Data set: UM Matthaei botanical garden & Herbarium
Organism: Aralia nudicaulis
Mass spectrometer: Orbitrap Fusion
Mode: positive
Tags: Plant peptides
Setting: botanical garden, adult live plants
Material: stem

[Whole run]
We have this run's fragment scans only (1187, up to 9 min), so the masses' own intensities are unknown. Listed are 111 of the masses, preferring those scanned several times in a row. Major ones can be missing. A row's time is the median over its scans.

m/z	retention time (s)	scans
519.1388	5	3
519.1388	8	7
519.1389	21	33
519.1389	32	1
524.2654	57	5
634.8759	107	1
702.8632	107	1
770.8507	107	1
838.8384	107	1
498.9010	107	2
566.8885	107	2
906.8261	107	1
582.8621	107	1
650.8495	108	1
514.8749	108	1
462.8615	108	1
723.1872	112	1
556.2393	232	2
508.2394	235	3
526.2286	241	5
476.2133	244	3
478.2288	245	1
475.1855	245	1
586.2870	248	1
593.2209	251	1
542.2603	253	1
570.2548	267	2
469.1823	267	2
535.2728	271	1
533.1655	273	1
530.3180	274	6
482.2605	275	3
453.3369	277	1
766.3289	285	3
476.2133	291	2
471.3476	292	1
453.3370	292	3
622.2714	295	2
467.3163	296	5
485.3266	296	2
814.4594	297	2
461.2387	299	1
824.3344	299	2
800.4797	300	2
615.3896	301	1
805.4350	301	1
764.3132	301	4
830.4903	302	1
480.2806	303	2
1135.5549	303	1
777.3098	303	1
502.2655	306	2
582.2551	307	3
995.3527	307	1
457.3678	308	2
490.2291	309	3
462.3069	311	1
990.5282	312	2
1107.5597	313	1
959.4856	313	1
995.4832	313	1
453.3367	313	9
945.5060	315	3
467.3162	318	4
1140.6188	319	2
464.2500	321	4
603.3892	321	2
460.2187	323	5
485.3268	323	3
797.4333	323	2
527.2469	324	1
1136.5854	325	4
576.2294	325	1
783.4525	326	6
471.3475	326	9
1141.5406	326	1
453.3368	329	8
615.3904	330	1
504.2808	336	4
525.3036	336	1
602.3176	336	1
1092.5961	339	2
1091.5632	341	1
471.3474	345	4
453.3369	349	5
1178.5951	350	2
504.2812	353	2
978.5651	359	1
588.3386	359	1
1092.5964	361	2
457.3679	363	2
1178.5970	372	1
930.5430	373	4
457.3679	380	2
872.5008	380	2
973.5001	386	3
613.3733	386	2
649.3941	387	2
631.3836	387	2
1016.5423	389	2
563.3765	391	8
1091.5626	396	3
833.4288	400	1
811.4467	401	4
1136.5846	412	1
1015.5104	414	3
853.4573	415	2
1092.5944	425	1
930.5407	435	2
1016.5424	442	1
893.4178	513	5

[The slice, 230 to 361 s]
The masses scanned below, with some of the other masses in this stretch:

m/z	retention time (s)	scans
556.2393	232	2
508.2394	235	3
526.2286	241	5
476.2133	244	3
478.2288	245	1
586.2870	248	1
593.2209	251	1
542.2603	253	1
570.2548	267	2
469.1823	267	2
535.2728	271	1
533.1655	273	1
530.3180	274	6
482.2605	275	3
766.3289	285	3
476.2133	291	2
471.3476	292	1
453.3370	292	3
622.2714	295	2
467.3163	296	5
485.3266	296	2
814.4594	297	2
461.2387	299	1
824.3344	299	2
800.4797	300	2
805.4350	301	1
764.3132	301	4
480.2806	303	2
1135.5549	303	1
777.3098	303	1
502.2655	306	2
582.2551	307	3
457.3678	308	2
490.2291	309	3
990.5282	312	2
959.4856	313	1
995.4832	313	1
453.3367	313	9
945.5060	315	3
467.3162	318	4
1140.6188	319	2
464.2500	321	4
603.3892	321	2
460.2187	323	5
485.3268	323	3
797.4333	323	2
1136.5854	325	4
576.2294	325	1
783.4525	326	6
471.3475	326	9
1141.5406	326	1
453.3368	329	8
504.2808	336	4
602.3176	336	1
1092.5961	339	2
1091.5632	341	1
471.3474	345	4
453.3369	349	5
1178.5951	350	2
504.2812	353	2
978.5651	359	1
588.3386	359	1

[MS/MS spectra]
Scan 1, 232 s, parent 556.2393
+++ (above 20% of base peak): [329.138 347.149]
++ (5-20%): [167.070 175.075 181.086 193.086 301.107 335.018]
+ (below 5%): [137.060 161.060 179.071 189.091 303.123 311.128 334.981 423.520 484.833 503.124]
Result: C26H38NO12+; most likely C26H34O12 as [M+NH4]+. No structure assigned. Class: 2-arylbenzofuran flavonoids.
Peak assignments:
- 347.149 C19H23O6+
- 329.138 C19H21O5+
- 303.123 C17H19O5+
- 301.107 C17H17O5+
- 193.086 C11H13O3+
- 181.086 C10H13O3+
- 175.075 C11H11O2+
- 167.070 C9H11O3+

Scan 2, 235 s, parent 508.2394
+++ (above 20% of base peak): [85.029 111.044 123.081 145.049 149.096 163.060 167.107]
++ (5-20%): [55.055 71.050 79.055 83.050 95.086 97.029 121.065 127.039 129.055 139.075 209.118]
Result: C22H38NO12+; most likely C22H34O12 as [M+NH4]+. No structure assigned.
Peak assignments:
- 209.118 C12H17O3+
- 167.107 C10H15O2+
- 163.060 C6H11O5+
- 149.096 C10H13O+
- 145.049 C6H9O4+
- 139.075 C8H11O2+
- 129.055 C6H9O3+
- 127.039 C6H7O3+
- 123.081 C8H11O+
- 121.065 C8H9O+
- 111.044 C6H7O2+
- 97.029 C5H5O2+
- 95.086 C7H11+
- 85.029 C4H5O2+
- 83.050 C5H7O+
- 79.055 C6H7+
- 71.050 C4H7O+
- 55.055 C4H7+

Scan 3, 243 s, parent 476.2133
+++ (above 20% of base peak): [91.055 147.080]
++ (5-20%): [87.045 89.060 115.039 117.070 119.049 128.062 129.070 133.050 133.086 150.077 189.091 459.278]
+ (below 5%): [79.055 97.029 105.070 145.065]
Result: C21H34NO11+; most likely C21H30O11 as [M+NH4]+. No structure assigned. Class: Fatty Acyls.
Peak assignments:
- 189.091 C12H13O2+
- 150.077 C5H12NO4+
- 147.080 C10H11O+
- 145.065 C10H9O+
- 133.086 C6H13O3+
- 133.050 C5H9O4+
- 129.070 C10H9+
- 128.062 C10H8+•
- 119.049 C8H7O+
- 117.070 C9H9+
- 115.039 C5H7O3+
- 105.070 C8H9+
- 97.029 C5H5O2+
- 91.055 C7H7+
- 89.060 C4H9O2+
- 87.045 C4H7O2+
- 79.055 C6H7+

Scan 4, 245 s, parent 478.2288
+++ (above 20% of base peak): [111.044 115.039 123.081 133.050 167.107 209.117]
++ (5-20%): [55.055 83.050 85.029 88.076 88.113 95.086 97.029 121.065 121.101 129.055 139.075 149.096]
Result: C21H36NO11+; most likely C21H32O11 as [M+NH4]+. No structure assigned.
Peak assignments:
- 209.117 C12H17O3+
- 167.107 C10H15O2+
- 149.096 C10H13O+
- 139.075 C8H11O2+
- 133.050 C5H9O4+
- 129.055 C6H9O3+
- 123.081 C8H11O+
- 121.101 C9H13+
- 121.065 C8H9O+
- 115.039 C5H7O3+
- 111.044 C6H7O2+
- 97.029 C5H5O2+
- 95.086 C7H11+
- 85.029 C4H5O2+
- 83.050 C5H7O+
- 55.055 C4H7+

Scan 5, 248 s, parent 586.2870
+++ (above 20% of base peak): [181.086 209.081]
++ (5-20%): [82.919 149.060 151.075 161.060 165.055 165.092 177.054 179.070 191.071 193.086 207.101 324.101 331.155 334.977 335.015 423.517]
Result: C28H44NO12+; most likely C28H40O12 as [M+NH4]+. No structure assigned.
Peak assignments:
- 331.155 C19H23O5+
- 209.081 C11H13O4+
- 207.101 C12H15O3+
- 193.086 C11H13O3+
- 191.071 C11H11O3+
- 181.086 C10H13O3+
- 179.070 C10H11O3+
- 177.054 C10H9O3+
- 165.092 C10H13O2+
- 165.055 C9H9O3+
- 161.060 C10H9O2+
- 151.075 C9H11O2+
- 149.060 C9H9O2+

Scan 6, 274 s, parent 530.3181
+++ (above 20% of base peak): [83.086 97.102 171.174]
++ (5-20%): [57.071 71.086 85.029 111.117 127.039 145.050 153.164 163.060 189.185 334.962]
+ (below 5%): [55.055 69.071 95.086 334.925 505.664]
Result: Tentative formulas, best first: C23H48NO12+, score 0.50. The first would be C23H44O12 as [M+NH4]+. If C23H48NO12+: fragments: 189.185 C11H25O2+, 171.174 C11H23O+, 163.060 C6H11O5+, 153.164 C11H21+, 145.050 C6H9O4+, 127.039 C6H7O3+, 111.117 C8H15+, 97.102 C7H13+, 95.086 C7H11+, 85.029 C4H5O2+, 83.086 C6H11+, 71.086 C5H11+, 57.071 C4H9+, 55.055 C4H7+.

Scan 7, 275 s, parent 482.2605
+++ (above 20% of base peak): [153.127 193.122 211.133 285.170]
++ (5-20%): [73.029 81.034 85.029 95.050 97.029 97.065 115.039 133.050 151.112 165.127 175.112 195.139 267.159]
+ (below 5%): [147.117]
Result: C21H40NO11+; most likely C21H36O11 as [M+NH4]+. No structure assigned.
Peak assignments:
- 285.170 C15H25O5+
- 211.133 C12H19O3+
- 195.139 C12H19O2+
- 193.122 C12H17O2+
- 175.112 C12H15O+
- 165.127 C11H17O+
- 153.127 C10H17O+
- 151.112 C10H15O+
- 147.117 C11H15+
- 133.050 C5H9O4+
- 115.039 C5H7O3+
- 97.065 C6H9O+
- 97.029 C5H5O2+
- 95.050 C6H7O+
- 85.029 C4H5O2+
- 81.034 C5H5O+
- 73.029 C3H5O2+

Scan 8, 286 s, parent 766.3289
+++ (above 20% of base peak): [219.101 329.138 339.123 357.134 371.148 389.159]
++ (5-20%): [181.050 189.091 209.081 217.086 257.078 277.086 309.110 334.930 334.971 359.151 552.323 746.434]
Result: C37H52NO16+; most likely C37H48O16 as [M+NH4]+. No structure assigned.
Peak assignments:
- 389.159 C21H25O7+
- 371.148 C21H23O6+
- 359.151 C20H23O6+
- 357.134 C20H21O6+
- 339.123 C20H19O5+
- 329.138 C19H21O5+
- 277.086 C18H13O3+
- 219.101 C13H15O3+
- 217.086 C13H13O3+
- 209.081 C11H13O4+
- 189.091 C12H13O2+
- 181.050 C9H9O4+

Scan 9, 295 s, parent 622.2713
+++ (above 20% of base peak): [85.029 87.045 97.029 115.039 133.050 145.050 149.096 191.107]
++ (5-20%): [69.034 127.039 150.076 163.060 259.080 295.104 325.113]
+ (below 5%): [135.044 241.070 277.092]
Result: C27H44NO15+; most likely C27H40O15 as [M+NH4]+. No structure assigned.
Peak assignments:
- 325.113 C12H21O10+
- 295.104 C11H19O9+
- 277.092 C11H17O8+
- 191.107 C12H15O2+
- 163.060 C6H11O5+
- 150.076 C5H12NO4+
- 149.096 C10H13O+
- 145.050 C6H9O4+
- 133.050 C5H9O4+
- 127.039 C6H7O3+
- 115.039 C5H7O3+
- 97.029 C5H5O2+
- 87.045 C4H7O2+
- 85.029 C4H5O2+
- 69.034 C4H5O+

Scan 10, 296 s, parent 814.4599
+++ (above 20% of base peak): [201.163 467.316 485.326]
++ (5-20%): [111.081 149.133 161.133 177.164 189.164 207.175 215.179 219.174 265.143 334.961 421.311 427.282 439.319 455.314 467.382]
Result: C41H68NO15+; most likely C41H64O15 as [M+NH4]+. No structure assigned. Class: Prenol lipids.
Peak assignments:
- 485.326 C30H45O5+
- 467.316 C30H43O4+
- 455.314 C29H43O4+
- 439.319 C29H43O3+
- 421.311 C29H41O2+
- 265.143 C15H21O4+
- 219.174 C15H23O+
- 215.179 C16H23+
- 207.175 C14H23O+
- 177.164 C13H21+
- 111.081 C7H11O+

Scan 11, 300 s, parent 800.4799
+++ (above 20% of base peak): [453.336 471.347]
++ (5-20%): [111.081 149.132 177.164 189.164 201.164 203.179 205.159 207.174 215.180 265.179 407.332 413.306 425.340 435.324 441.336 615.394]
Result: [M+NH4]+ of C41H66O14; a weak lead is Ilekudinoside D, CC1CCC2(C(=O)OC3OC(CO)C(O)C(O)C3O)CCC3(C)C(=CCC4C5(C)CCC(OC6OCC(O)C(O)C6O)C(C)(CO)C5CCC43C)C2C1(C)O or something close to it. Class: Prenol lipids.
Peak assignments:
- 615.394 C29H59O13+
- 471.347 C30H47O4+
- 453.336 C30H45O3+
- 441.336 C29H45O3+
- 435.324 C30H43O2+
- 425.340 C29H45O2+
- 413.306 C27H41O3+
- 407.332 C29H43O+
- 265.179 C16H25O3+
- 215.180 C16H23+
- 207.174 C14H23O+
- 205.159 C14H21O+
- 177.164 C13H21+
- 111.081 C7H11O+

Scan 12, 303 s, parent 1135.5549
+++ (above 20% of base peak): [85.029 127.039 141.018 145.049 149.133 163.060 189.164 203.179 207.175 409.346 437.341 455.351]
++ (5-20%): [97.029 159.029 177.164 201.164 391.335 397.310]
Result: C54H87O25+; most likely C54H86O25 as [M+H]+. No structure assigned.
Peak assignments:
- 455.351 C30H47O3+
- 437.341 C30H45O2+
- 409.346 C29H45O+
- 397.310 C27H41O2+
- 391.335 C29H43+
- 207.175 C14H23O+
- 177.164 C13H21+
- 163.060 C6H11O5+
- 159.029 C6H7O5+
- 145.049 C6H9O4+
- 141.018 C6H5O4+
- 127.039 C6H7O3+
- 97.029 C5H5O2+
- 85.029 C4H5O2+

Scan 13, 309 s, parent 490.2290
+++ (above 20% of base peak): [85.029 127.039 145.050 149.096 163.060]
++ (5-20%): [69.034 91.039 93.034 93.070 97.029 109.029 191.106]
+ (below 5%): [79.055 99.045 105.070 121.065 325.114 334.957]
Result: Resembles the [M+NH4]+ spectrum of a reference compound (C=CCc1ccc(OC2OC(COC3OC(CO)C(O)C(O)C3O)C(O)C(O)C2O)c(O)c1, m/z 492.2076); the precursor differs by +CH2 -O. So [M+NH4]+ of C22H32O11. The scaffold is a hypothesis.
Peak assignments:
- 325.114 C12H21O10+
- 163.060 C6H11O5+
- 149.096 C10H13O+
- 145.050 C6H9O4+
- 127.039 C6H7O3+
- 121.065 C8H9O+
- 109.029 C6H5O2+
- 105.070 C8H9+
- 99.045 C5H7O2+
- 97.029 C5H5O2+
- 91.039 C3H7O3+
- 85.029 C4H5O2+
- 79.055 C6H7+
- 69.034 C4H5O+

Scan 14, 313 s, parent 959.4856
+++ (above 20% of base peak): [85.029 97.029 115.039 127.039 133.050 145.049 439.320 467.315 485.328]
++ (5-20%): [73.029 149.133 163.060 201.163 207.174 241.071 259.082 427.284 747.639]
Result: C47H75O20+; most likely C47H74O20 as [M+H]+. No structure assigned. Class: Prenol lipids.
Peak assignments:
- 485.328 C30H45O5+
- 467.315 C30H43O4+
- 439.320 C29H43O3+
- 427.284 C27H39O4+
- 259.082 C11H15O7+
- 241.071 C11H13O6+
- 207.174 C14H23O+
- 163.060 C6H11O5+
- 145.049 C6H9O4+
- 133.050 C5H9O4+
- 127.039 C6H7O3+
- 115.039 C5H7O3+
- 97.029 C5H5O2+
- 85.029 C4H5O2+
- 73.029 C3H5O2+

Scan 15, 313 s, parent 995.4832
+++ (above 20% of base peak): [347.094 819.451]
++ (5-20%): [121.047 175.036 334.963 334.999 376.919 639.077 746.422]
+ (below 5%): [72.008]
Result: Tentative composition C48H76NaO20+.
Possible structures for C48H76O20 [M+Na]+ (probability):
- CC1(C)CCC2(C(=O)OC3OC(COC4OC(CO)C(O)C(O)C4O)C(O)C(O)C3O)CCC3(C)C(=CCC4C5(C)CCC(OC6OC(CO)C(O)C(O)C6O)C(C)(C(=O)O)C5CCC43C)C2C1 0.09
- CC1(C)CCC2(C(=O)OC3OC(COC4OC(CO)C(O)C(O)C4O)C(O)C(O)C3O)CCC3(C)C(=CCC4C5(C)CCC(OC6OC(C(=O)O)C(O)C(O)C6O)C(C)(CO)C5CCC43C)C2C1 (in silico) 0.04
- CC1(C)CCC2(C(=O)OC3OC(CO)C(O)C(O)C3O)CCC3(C)C(=CCC4C5(C)CCC(OC6OC(CO)C(O)C(OC7OC(C(=O)O)C(O)C(O)C7O)C6O)C(C)(CO)C5CCC43C)C2C1 0.04
- other 0.83
Peak assignments:
- 819.451 C42H68NaO14+
- 175.036 C8H8NaO3+

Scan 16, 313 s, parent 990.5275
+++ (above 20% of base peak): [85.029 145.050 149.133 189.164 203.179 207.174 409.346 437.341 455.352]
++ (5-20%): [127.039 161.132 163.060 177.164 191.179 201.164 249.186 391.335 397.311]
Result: [M+NH4]+ of C48H76O20; a weak lead is CC1(C)CCC2(C(=O)OC3OC(CO)C(O)C(O)C3O)CCC3(C)C(=CCC4C5(C)CCC(OC6OC(C(=O)O)C(O)C(O)C6OC6OC(CO)C(O)C(O)C6O)C(C)(CO)C5CCC43C)C2C1 or something close to it. Class: Prenol lipids.
Possible structures for C48H76O20 [M+NH4]+ (probability):
- CC1(C)CCC2(C(=O)OC3OC(CO)C(O)C(O)C3O)CCC3(C)C(=CCC4C5(C)CCC(OC6OC(C(=O)O)C(O)C(O)C6OC6OC(CO)C(O)C(O)C6O)C(C)(CO)C5CCC43C)C2C1 0.10
- CC1(C)CCC2(C(=O)OC3OC(CO)C(O)C(O)C3O)CCC3(C)C(=CCC4C5(C)CCC(OC6OC(C(=O)O)C(O)C(OC7OC(CO)C(O)C(O)C7O)C6O)C(C)(CO)C5CCC43C)C2C1 0.03
- other 0.87
Peak assignments:
- 455.352 C30H47O3+
- 437.341 C30H45O2+
- 409.346 C29H45O+
- 397.311 C27H41O2+
- 391.335 C29H43+
- 249.186 C16H25O2+
- 207.174 C14H23O+
- 191.179 C14H23+
- 177.164 C13H21+
- 163.060 C6H11O5+
- 145.050 C6H9O4+
- 127.039 C6H7O3+
- 85.029 C4H5O2+

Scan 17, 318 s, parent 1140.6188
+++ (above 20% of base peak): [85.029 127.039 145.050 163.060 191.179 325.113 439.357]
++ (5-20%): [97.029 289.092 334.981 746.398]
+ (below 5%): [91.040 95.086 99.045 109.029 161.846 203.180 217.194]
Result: C54H94NO24+; most likely C54H90O24 as [M+NH4]+. No structure assigned.
Possible structures for C54H90O24 [M+NH4]+ (probability):
- Notoginsenoside B, C=C(C)C(=O)CCC(C)(OC1OC(COC2OC(CO)C(O)C(O)C2O)C(O)C(O)C1O)C1CCC2(C)C1C(O)CC1C3(C)CCC(OC4OC(CO)C(O)C(O)C4OC4OC(CO)C(O)C(O)C4O)C(C)(C)C3CCC12C 0.05
- CC(CCC(OC1OC(COC2OC(CO)C(O)C(O)C2O)C(O)C(O)C1OC1OC(CO)C(O)C(O)C1O)C(C)(C)O)C1CCC2(C)C3CC=C4C(CCC(OC5OC(CO)C(O)C(O)C5O)C4(C)C)C3(C)C(=O)CC12C 0.05
- other 0.90
Peak assignments:
- 746.398 C36H60NO15+
- 439.357 C30H47O2+
- 325.113 C12H21O10+
- 289.092 C12H17O8+
- 191.179 C14H23+
- 163.060 C6H11O5+
- 145.050 C6H9O4+
- 127.039 C6H7O3+
- 97.029 C5H5O2+
- 85.029 C4H5O2+

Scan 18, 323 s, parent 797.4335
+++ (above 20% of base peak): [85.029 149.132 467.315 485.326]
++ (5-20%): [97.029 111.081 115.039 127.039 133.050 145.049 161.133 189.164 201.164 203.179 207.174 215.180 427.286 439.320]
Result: C41H65O15+; most likely C41H64O15 as [M+H]+. No structure assigned. Class: Prenol lipids.
Peak assignments:
- 485.326 C30H45O5+
- 467.315 C30H43O4+
- 439.320 C29H43O3+
- 427.286 C27H39O4+
- 215.180 C16H23+
- 207.174 C14H23O+
- 145.049 C6H9O4+
- 133.050 C5H9O4+
- 127.039 C6H7O3+
- 115.039 C5H7O3+
- 111.081 C7H11O+
- 97.029 C5H5O2+
- 85.029 C4H5O2+

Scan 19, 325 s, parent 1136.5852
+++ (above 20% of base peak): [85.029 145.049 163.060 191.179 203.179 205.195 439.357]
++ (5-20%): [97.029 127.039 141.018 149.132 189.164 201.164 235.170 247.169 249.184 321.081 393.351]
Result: C54H90NO24+; most likely C54H86O24 as [M+NH4]+. No structure assigned. Class: Prenol lipids.
Possible structures for C54H86O24 [M+NH4]+ (probability):
- Calendulaglycoside A, CC1(C)CCC2(C(=O)OC3OC(CO)C(O)C(O)C3O)CCC3(C)C(=CCC4C5(C)CCC(OC6OC(C(=O)O)C(O)C(OC7OC(CO)C(O)C(O)C7O)C6OC6OC(CO)C(O)C(O)C6O)C(C)(C)C5CCC43C)C2C1 0.09
- CC1(C)CCC2(C(=O)OC3OC(COC4OC(CO)C(O)C(O)C4O)C(O)C(O)C3O)CCC3(C)C(=CCC4C5(C)CCC(OC6OC(C(=O)O)C(O)C(OC7OC(CO)C(O)C(O)C7O)C6O)C(C)(C)C5CCC43C)C2C1 0.05
- other 0.86
Peak assignments:
- 439.357 C30H47O2+
- 393.351 C29H45+
- 321.081 C12H17O10+
- 249.184 C16H25O2+
- 247.169 C16H23O2+
- 235.170 C15H23O2+
- 205.195 C15H25+
- 191.179 C14H23+
- 163.060 C6H11O5+
- 145.049 C6H9O4+
- 141.018 C6H5O4+
- 127.039 C6H7O3+
- 97.029 C5H5O2+
- 85.029 C4H5O2+

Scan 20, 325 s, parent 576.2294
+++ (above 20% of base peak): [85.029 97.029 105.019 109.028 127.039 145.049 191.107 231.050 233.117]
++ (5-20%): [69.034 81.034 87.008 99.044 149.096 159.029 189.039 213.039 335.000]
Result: C25H38NO14+; most likely C25H34O14 as [M+NH4]+. No structure assigned.
Peak assignments:
- 233.117 C14H17O3+
- 231.050 C9H11O7+
- 213.039 C9H9O6+
- 191.107 C12H15O2+
- 189.039 C7H9O6+
- 159.029 C6H7O5+
- 149.096 C10H13O+
- 145.049 C6H9O4+
- 127.039 C6H7O3+
- 109.028 C6H5O2+
- 105.019 C3H5O4+
- 99.044 C5H7O2+
- 97.029 C5H5O2+
- 87.008 C3H3O3+
- 85.029 C4H5O2+
- 81.034 C5H5O+
- 69.034 C4H5O+

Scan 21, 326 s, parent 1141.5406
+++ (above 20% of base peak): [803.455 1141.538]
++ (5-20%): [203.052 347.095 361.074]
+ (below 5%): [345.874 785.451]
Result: Comes out with scan 19, and the two masses fit one molecule, C54H86O24, as [M+NH4]+ there and [M+Na]+ here. [M+Na]+ of C54H86O24; a weak lead is CC1(C)CCC2(C(=O)OC3OC(CO)C(O)C(O)C3O)CCC3(C)C(=CCC4C5(C)CCC(OC6OC(C(=O)O)C(O)C(O)C6OC6OC(CO)C(OC7OC(CO)C(O)C(O)C7O)C(O)C6O)C(C)(C)C5CCC43C)C2C1 or something close to it. Class: Prenol lipids.
Peak assignments:
- 1141.538 C54H86NaO24+ precursor
- 361.074 C12H18NaO11+
- 347.095 C12H20NaO10+
- 203.052 C6H12NaO6+

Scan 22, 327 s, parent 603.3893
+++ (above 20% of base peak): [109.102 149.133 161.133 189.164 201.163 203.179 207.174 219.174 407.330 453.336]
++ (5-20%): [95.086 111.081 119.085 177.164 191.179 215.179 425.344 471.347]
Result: The ion is C35H55O8+. Class: Prenol lipids.
Peak assignments:
- 471.347 C30H47O4+
- 453.336 C30H45O3+
- 425.344 C29H45O2+
- 407.330 C29H43O+
- 219.174 C15H23O+
- 215.179 C16H23+
- 207.174 C14H23O+
- 191.179 C14H23+
- 177.164 C13H21+
- 119.085 C9H11+
- 111.081 C7H11O+
- 109.102 C8H13+
- 95.086 C7H11+

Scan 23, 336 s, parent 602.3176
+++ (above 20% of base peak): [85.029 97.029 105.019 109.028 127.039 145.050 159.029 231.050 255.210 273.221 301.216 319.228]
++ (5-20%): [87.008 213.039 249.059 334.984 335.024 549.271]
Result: C29H48NO12+; most likely C29H44O12 as [M+NH4]+. No structure assigned.
Peak assignments:
- 549.271 C29H41O10+ loss of 2 H2O + NH3
- 335.024 C11H11O12+
- 319.228 C20H31O3+
- 301.216 C20H29O2+
- 273.221 C19H29O+
- 255.210 C19H27+
- 249.059 C9H13O8+
- 231.050 C9H11O7+
- 213.039 C9H9O6+
- 159.029 C6H7O5+
- 145.050 C6H9O4+
- 127.039 C6H7O3+
- 109.028 C6H5O2+
- 105.019 C3H5O4+
- 97.029 C5H5O2+
- 87.008 C3H3O3+
- 85.029 C4H5O2+

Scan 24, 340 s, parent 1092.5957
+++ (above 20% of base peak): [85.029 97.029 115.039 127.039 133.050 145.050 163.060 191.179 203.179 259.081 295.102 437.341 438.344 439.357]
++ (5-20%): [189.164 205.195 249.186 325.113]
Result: The ion is C53H90NO22+. Class: Prenol lipids.
Peak assignments:
- 439.357 C30H47O2+
- 438.344 C22H48NO7+
- 437.341 C30H45O2+
- 325.113 C12H21O10+
- 295.102 C11H19O9+
- 259.081 C11H15O7+
- 249.186 C16H25O2+
- 205.195 C15H25+
- 191.179 C14H23+
- 163.060 C6H11O5+
- 145.050 C6H9O4+
- 133.050 C5H9O4+
- 127.039 C6H7O3+
- 115.039 C5H7O3+
- 97.029 C5H5O2+
- 85.029 C4H5O2+

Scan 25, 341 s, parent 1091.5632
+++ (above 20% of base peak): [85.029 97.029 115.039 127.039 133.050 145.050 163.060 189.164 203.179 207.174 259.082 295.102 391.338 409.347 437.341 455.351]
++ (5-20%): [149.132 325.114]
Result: [M+H]+ of C53H86O23; a weak lead is CC1(C)CCC2(C(=O)OC3OC(COC4OC(CO)C(O)C(O)C4O)C(O)C(O)C3O)CCC3(C)C(=CCC4C5(C)CCC(OC6OC(CO)C(O)C(OC7OCC(O)C(O)C7O)C6O)C(C)(CO)C5CCC43C)C2C1 or something close to it. Class: Prenol lipids.
Peak assignments:
- 455.351 C30H47O3+
- 437.341 C30H45O2+
- 409.347 C29H45O+
- 391.338 C29H43+
- 325.114 C12H21O10+
- 295.102 C11H19O9+
- 259.082 C11H15O7+
- 207.174 C14H23O+
- 163.060 C6H11O5+
- 145.050 C6H9O4+
- 133.050 C5H9O4+
- 127.039 C6H7O3+
- 115.039 C5H7O3+
- 97.029 C5H5O2+
- 85.029 C4H5O2+

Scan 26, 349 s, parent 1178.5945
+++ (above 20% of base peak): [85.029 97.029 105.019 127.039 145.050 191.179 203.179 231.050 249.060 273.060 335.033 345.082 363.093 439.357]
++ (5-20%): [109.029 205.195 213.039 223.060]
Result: C56H92NO25+; most likely C56H88O25 as [M+NH4]+. No structure assigned. Class: Prenol lipids.
Peak assignments:
- 439.357 C30H47O2+
- 363.093 C14H19O11+
- 345.082 C14H17O10+
- 273.060 C11H13O8+
- 249.060 C9H13O8+
- 231.050 C9H11O7+
- 223.060 C11H11O5+
- 213.039 C9H9O6+
- 205.195 C15H25+
- 191.179 C14H23+
- 145.050 C6H9O4+
- 127.039 C6H7O3+
- 109.029 C6H5O2+
- 105.019 C3H5O4+
- 97.029 C5H5O2+
- 85.029 C4H5O2+

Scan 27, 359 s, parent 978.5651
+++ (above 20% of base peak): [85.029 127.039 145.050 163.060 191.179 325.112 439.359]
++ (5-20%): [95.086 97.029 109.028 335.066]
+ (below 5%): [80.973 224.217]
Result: C48H84NO19+; most likely C48H80O19 as [M+NH4]+. No structure assigned. Class: Prenol lipids.
Peak assignments:
- 439.359 C30H47O2+
- 325.112 C12H21O10+
- 191.179 C14H23+
- 163.060 C6H11O5+
- 145.050 C6H9O4+
- 127.039 C6H7O3+
- 109.028 C6H5O2+
- 97.029 C5H5O2+
- 95.086 C7H11+
- 85.029 C4H5O2+

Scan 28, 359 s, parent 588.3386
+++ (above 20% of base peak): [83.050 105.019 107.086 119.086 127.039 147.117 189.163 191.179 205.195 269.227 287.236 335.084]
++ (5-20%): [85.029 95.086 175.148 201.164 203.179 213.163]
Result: The ion is C29H50NO11+. Class: Prenol lipids.
Peak assignments:
- 335.084 C12H17NO10+•
- 287.236 C20H31O+
- 269.227 C20H29+
- 213.163 C16H21+
- 205.195 C15H25+
- 191.179 C14H23+
- 175.148 C13H19+
- 147.117 C11H15+
- 127.039 C6H7O3+
- 119.086 C9H11+
- 107.086 C8H11+
- 105.019 C3H5O4+
- 95.086 C7H11+
- 85.029 C4H5O2+
- 83.050 C5H7O+

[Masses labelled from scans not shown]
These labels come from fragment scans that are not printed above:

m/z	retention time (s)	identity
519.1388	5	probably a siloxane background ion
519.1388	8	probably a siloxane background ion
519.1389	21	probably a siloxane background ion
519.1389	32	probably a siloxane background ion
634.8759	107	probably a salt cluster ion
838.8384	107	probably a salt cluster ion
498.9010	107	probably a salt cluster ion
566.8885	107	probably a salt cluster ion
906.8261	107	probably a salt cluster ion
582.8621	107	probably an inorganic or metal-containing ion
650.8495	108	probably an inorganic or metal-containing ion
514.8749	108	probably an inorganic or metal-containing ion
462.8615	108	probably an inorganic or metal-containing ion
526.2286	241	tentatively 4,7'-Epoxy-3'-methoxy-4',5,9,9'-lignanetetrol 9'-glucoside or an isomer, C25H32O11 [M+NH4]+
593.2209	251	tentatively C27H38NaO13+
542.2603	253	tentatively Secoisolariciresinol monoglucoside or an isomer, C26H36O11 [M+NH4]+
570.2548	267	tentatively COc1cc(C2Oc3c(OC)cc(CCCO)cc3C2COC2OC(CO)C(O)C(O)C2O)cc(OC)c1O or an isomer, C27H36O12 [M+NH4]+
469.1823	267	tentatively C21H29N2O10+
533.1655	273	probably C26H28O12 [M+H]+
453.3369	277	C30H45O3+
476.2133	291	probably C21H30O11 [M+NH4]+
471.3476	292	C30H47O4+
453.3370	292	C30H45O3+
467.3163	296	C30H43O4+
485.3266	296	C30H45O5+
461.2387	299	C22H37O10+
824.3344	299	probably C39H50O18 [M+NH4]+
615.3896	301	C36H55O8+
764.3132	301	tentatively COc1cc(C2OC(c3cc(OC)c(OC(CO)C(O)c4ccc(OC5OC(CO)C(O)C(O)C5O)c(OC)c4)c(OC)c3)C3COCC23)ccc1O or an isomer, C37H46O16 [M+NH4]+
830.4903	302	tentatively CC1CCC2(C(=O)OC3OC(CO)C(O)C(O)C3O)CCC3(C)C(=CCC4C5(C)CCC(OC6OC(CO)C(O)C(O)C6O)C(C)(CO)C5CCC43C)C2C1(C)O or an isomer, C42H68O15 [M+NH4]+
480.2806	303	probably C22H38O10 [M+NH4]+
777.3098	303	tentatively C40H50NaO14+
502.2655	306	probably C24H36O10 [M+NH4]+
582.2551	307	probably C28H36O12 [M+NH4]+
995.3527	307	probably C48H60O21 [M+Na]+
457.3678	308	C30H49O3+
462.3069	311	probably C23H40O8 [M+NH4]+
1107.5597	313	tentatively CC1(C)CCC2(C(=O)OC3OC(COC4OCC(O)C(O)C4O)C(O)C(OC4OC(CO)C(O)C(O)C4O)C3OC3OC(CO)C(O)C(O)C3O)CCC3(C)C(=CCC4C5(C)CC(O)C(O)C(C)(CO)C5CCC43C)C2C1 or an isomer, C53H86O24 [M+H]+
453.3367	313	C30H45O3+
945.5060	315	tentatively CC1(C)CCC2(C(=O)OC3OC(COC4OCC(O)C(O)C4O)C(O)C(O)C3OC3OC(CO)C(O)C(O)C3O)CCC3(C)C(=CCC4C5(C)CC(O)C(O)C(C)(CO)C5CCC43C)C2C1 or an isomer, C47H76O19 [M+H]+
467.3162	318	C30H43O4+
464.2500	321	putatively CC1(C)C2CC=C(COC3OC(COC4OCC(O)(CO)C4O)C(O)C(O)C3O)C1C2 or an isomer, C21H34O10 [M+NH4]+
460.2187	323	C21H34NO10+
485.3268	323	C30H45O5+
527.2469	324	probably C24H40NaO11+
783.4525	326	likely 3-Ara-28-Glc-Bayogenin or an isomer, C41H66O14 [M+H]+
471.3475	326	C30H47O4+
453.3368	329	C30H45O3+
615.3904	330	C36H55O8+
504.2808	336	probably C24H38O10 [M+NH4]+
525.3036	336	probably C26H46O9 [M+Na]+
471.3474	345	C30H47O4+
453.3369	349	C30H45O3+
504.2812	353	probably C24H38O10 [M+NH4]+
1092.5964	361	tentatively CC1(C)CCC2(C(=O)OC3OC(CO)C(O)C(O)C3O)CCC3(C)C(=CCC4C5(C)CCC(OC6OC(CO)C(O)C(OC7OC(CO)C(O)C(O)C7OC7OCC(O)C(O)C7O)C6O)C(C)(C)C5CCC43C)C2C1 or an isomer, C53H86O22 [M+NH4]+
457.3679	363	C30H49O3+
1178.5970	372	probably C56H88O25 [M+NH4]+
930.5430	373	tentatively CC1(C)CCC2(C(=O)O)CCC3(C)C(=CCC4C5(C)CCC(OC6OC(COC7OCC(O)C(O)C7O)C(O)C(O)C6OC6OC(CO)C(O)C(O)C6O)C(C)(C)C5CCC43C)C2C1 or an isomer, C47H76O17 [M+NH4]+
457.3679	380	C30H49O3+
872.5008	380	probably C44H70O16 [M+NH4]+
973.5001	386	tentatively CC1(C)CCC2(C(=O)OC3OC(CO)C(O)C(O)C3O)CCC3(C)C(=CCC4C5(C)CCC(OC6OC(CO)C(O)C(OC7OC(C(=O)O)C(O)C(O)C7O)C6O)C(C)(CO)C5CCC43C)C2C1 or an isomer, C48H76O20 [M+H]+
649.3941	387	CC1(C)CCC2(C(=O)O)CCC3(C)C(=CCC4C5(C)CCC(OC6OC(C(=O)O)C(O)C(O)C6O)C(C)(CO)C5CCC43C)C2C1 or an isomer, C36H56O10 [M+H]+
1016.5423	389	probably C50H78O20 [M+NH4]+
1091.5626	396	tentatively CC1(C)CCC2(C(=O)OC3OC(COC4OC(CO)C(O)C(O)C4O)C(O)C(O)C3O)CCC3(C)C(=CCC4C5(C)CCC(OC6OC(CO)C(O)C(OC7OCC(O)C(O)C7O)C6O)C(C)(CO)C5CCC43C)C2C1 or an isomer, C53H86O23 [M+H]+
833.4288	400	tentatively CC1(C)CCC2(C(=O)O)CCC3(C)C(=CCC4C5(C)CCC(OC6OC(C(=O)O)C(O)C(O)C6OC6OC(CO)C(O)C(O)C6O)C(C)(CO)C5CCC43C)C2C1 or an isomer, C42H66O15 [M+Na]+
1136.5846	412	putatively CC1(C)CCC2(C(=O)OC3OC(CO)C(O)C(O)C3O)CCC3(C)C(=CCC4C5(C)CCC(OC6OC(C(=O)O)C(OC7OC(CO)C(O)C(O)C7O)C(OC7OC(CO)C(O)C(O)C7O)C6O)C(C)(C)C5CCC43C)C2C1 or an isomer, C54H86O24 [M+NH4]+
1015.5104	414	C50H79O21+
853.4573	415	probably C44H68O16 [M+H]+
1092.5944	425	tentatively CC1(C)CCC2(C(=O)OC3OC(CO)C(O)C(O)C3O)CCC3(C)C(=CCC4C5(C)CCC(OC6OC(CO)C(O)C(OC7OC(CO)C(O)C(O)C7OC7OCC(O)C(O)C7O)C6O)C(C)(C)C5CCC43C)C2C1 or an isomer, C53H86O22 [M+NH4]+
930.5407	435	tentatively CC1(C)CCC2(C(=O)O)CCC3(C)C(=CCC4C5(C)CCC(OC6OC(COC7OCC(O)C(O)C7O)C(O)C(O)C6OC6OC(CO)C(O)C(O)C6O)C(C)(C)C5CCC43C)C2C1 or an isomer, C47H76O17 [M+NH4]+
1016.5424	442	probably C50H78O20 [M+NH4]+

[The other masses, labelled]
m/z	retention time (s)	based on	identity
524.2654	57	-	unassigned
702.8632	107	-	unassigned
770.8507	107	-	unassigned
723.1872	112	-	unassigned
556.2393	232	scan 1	probably C26H34O12 [M+NH4]+
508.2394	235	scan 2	probably C22H34O12 [M+NH4]+
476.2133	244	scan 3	probably C21H30O11 [M+NH4]+
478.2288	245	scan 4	probably C21H32O11 [M+NH4]+
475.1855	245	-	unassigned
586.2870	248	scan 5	probably C28H40O12 [M+NH4]+
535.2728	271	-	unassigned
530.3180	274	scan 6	unassigned
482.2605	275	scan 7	probably C21H36O11 [M+NH4]+
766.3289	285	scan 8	probably C37H48O16 [M+NH4]+
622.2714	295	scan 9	probably C27H40O15 [M+NH4]+
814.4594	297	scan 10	probably C41H64O15 [M+NH4]+
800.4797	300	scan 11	tentatively Ilekudinoside D or an isomer, C41H66O14 [M+NH4]+
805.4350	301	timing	probably [M+Na]+ of the molecule that gives 800.4797 (tentatively Ilekudinoside D or an isomer)
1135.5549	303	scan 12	probably C54H86O25 [M+H]+
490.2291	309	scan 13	probably C22H32O11 [M+NH4]+
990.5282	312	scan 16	tentatively CC1(C)CCC2(C(=O)OC3OC(CO)C(O)C(O)C3O)CCC3(C)C(=CCC4C5(C)CCC(OC6OC(C(=O)O)C(O)C(O)C6OC6OC(CO)C(O)C(O)C6O)C(C)(CO)C5CCC43C)C2C1 or an isomer, C48H76O20 [M+NH4]+
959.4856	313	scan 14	probably C47H74O20 [M+H]+
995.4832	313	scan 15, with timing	probably [M+Na]+ of the molecule that gives 990.5282 (C48H76O20)
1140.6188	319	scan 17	probably C54H90O24 [M+NH4]+
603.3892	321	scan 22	C35H55O8+
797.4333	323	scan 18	probably C41H64O15 [M+H]+
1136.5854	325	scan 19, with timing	probably [M+NH4]+ of the molecule that gives 1141.5406 (C54H86O24)
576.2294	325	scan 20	probably C25H34O14 [M+NH4]+
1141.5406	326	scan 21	tentatively CC1(C)CCC2(C(=O)OC3OC(CO)C(O)C(O)C3O)CCC3(C)C(=CCC4C5(C)CCC(OC6OC(C(=O)O)C(O)C(O)C6OC6OC(CO)C(OC7OC(CO)C(O)C(O)C7O)C(O)C6O)C(C)(C)C5CCC43C)C2C1 or an isomer, C54H86O24 [M+Na]+
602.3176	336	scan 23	probably C29H44O12 [M+NH4]+
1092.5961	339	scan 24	C53H90NO22+
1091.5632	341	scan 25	tentatively CC1(C)CCC2(C(=O)OC3OC(COC4OC(CO)C(O)C(O)C4O)C(O)C(O)C3O)CCC3(C)C(=CCC4C5(C)CCC(OC6OC(CO)C(O)C(OC7OCC(O)C(O)C7O)C6O)C(C)(CO)C5CCC43C)C2C1 or an isomer, C53H86O23 [M+H]+
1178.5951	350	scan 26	probably C56H88O25 [M+NH4]+
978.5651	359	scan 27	probably C48H80O19 [M+NH4]+
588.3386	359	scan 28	C29H50NO11+
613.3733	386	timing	probably [M+H-2H2O]+ of the molecule that gives 649.3941 (C36H56O10)
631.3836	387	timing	probably [M+H-H2O]+ of the molecule that gives 649.3941 (C36H56O10)
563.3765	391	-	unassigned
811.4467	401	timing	probably [M+H]+ of the molecule that gives 833.4288 (C42H66O15)
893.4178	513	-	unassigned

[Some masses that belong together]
- At 300 s, 2 masses probably come from one molecule, tentatively Ilekudinoside D or an isomer (C41H66O14): 800.4797 [M+NH4]+ and 805.4350 [M+Na]+.
- At 312 s, 2 masses probably come from one molecule, tentatively CC1(C)CCC2(C(=O)OC3OC(CO)C(O)C(O)C3O)CCC3(C)C(=CCC4C5(C)CCC(OC6OC(C(=O)O)C(O)C(O)C6OC6OC(CO)C(O)C(O)C6O)C(C)(CO)C5CCC43C)C2C1 or an isomer (C48H76O20): 990.5282 [M+NH4]+ and 995.4832 [M+Na]+.
- At 326 s, 2 masses probably come from one molecule, tentatively CC1(C)CCC2(C(=O)OC3OC(CO)C(O)C(O)C3O)CCC3(C)C(=CCC4C5(C)CCC(OC6OC(C(=O)O)C(O)C(O)C6OC6OC(CO)C(OC7OC(CO)C(O)C(O)C7O)C(O)C6O)C(C)(C)C5CCC43C)C2C1 or an isomer (C54H86O24): 1141.5406 [M+Na]+ and 1136.5854 [M+NH4]+.
- At 387 s, 3 masses probably come from one molecule, CC1(C)CCC2(C(=O)O)CCC3(C)C(=CCC4C5(C)CCC(OC6OC(C(=O)O)C(O)C(O)C6O)C(C)(CO)C5CCC43C)C2C1 or an isomer (C36H56O10): 649.3941 [M+H]+, 631.3836 [M+H-H2O]+ and 613.3733 [M+H-2H2O]+.
- At 400 s, 2 masses probably come from one molecule, tentatively CC1(C)CCC2(C(=O)O)CCC3(C)C(=CCC4C5(C)CCC(OC6OC(C(=O)O)C(O)C(O)C6OC6OC(CO)C(O)C(O)C6O)C(C)(CO)C5CCC43C)C2C1 or an isomer (C42H66O15): 833.4288 [M+Na]+ and 811.4467 [M+H]+.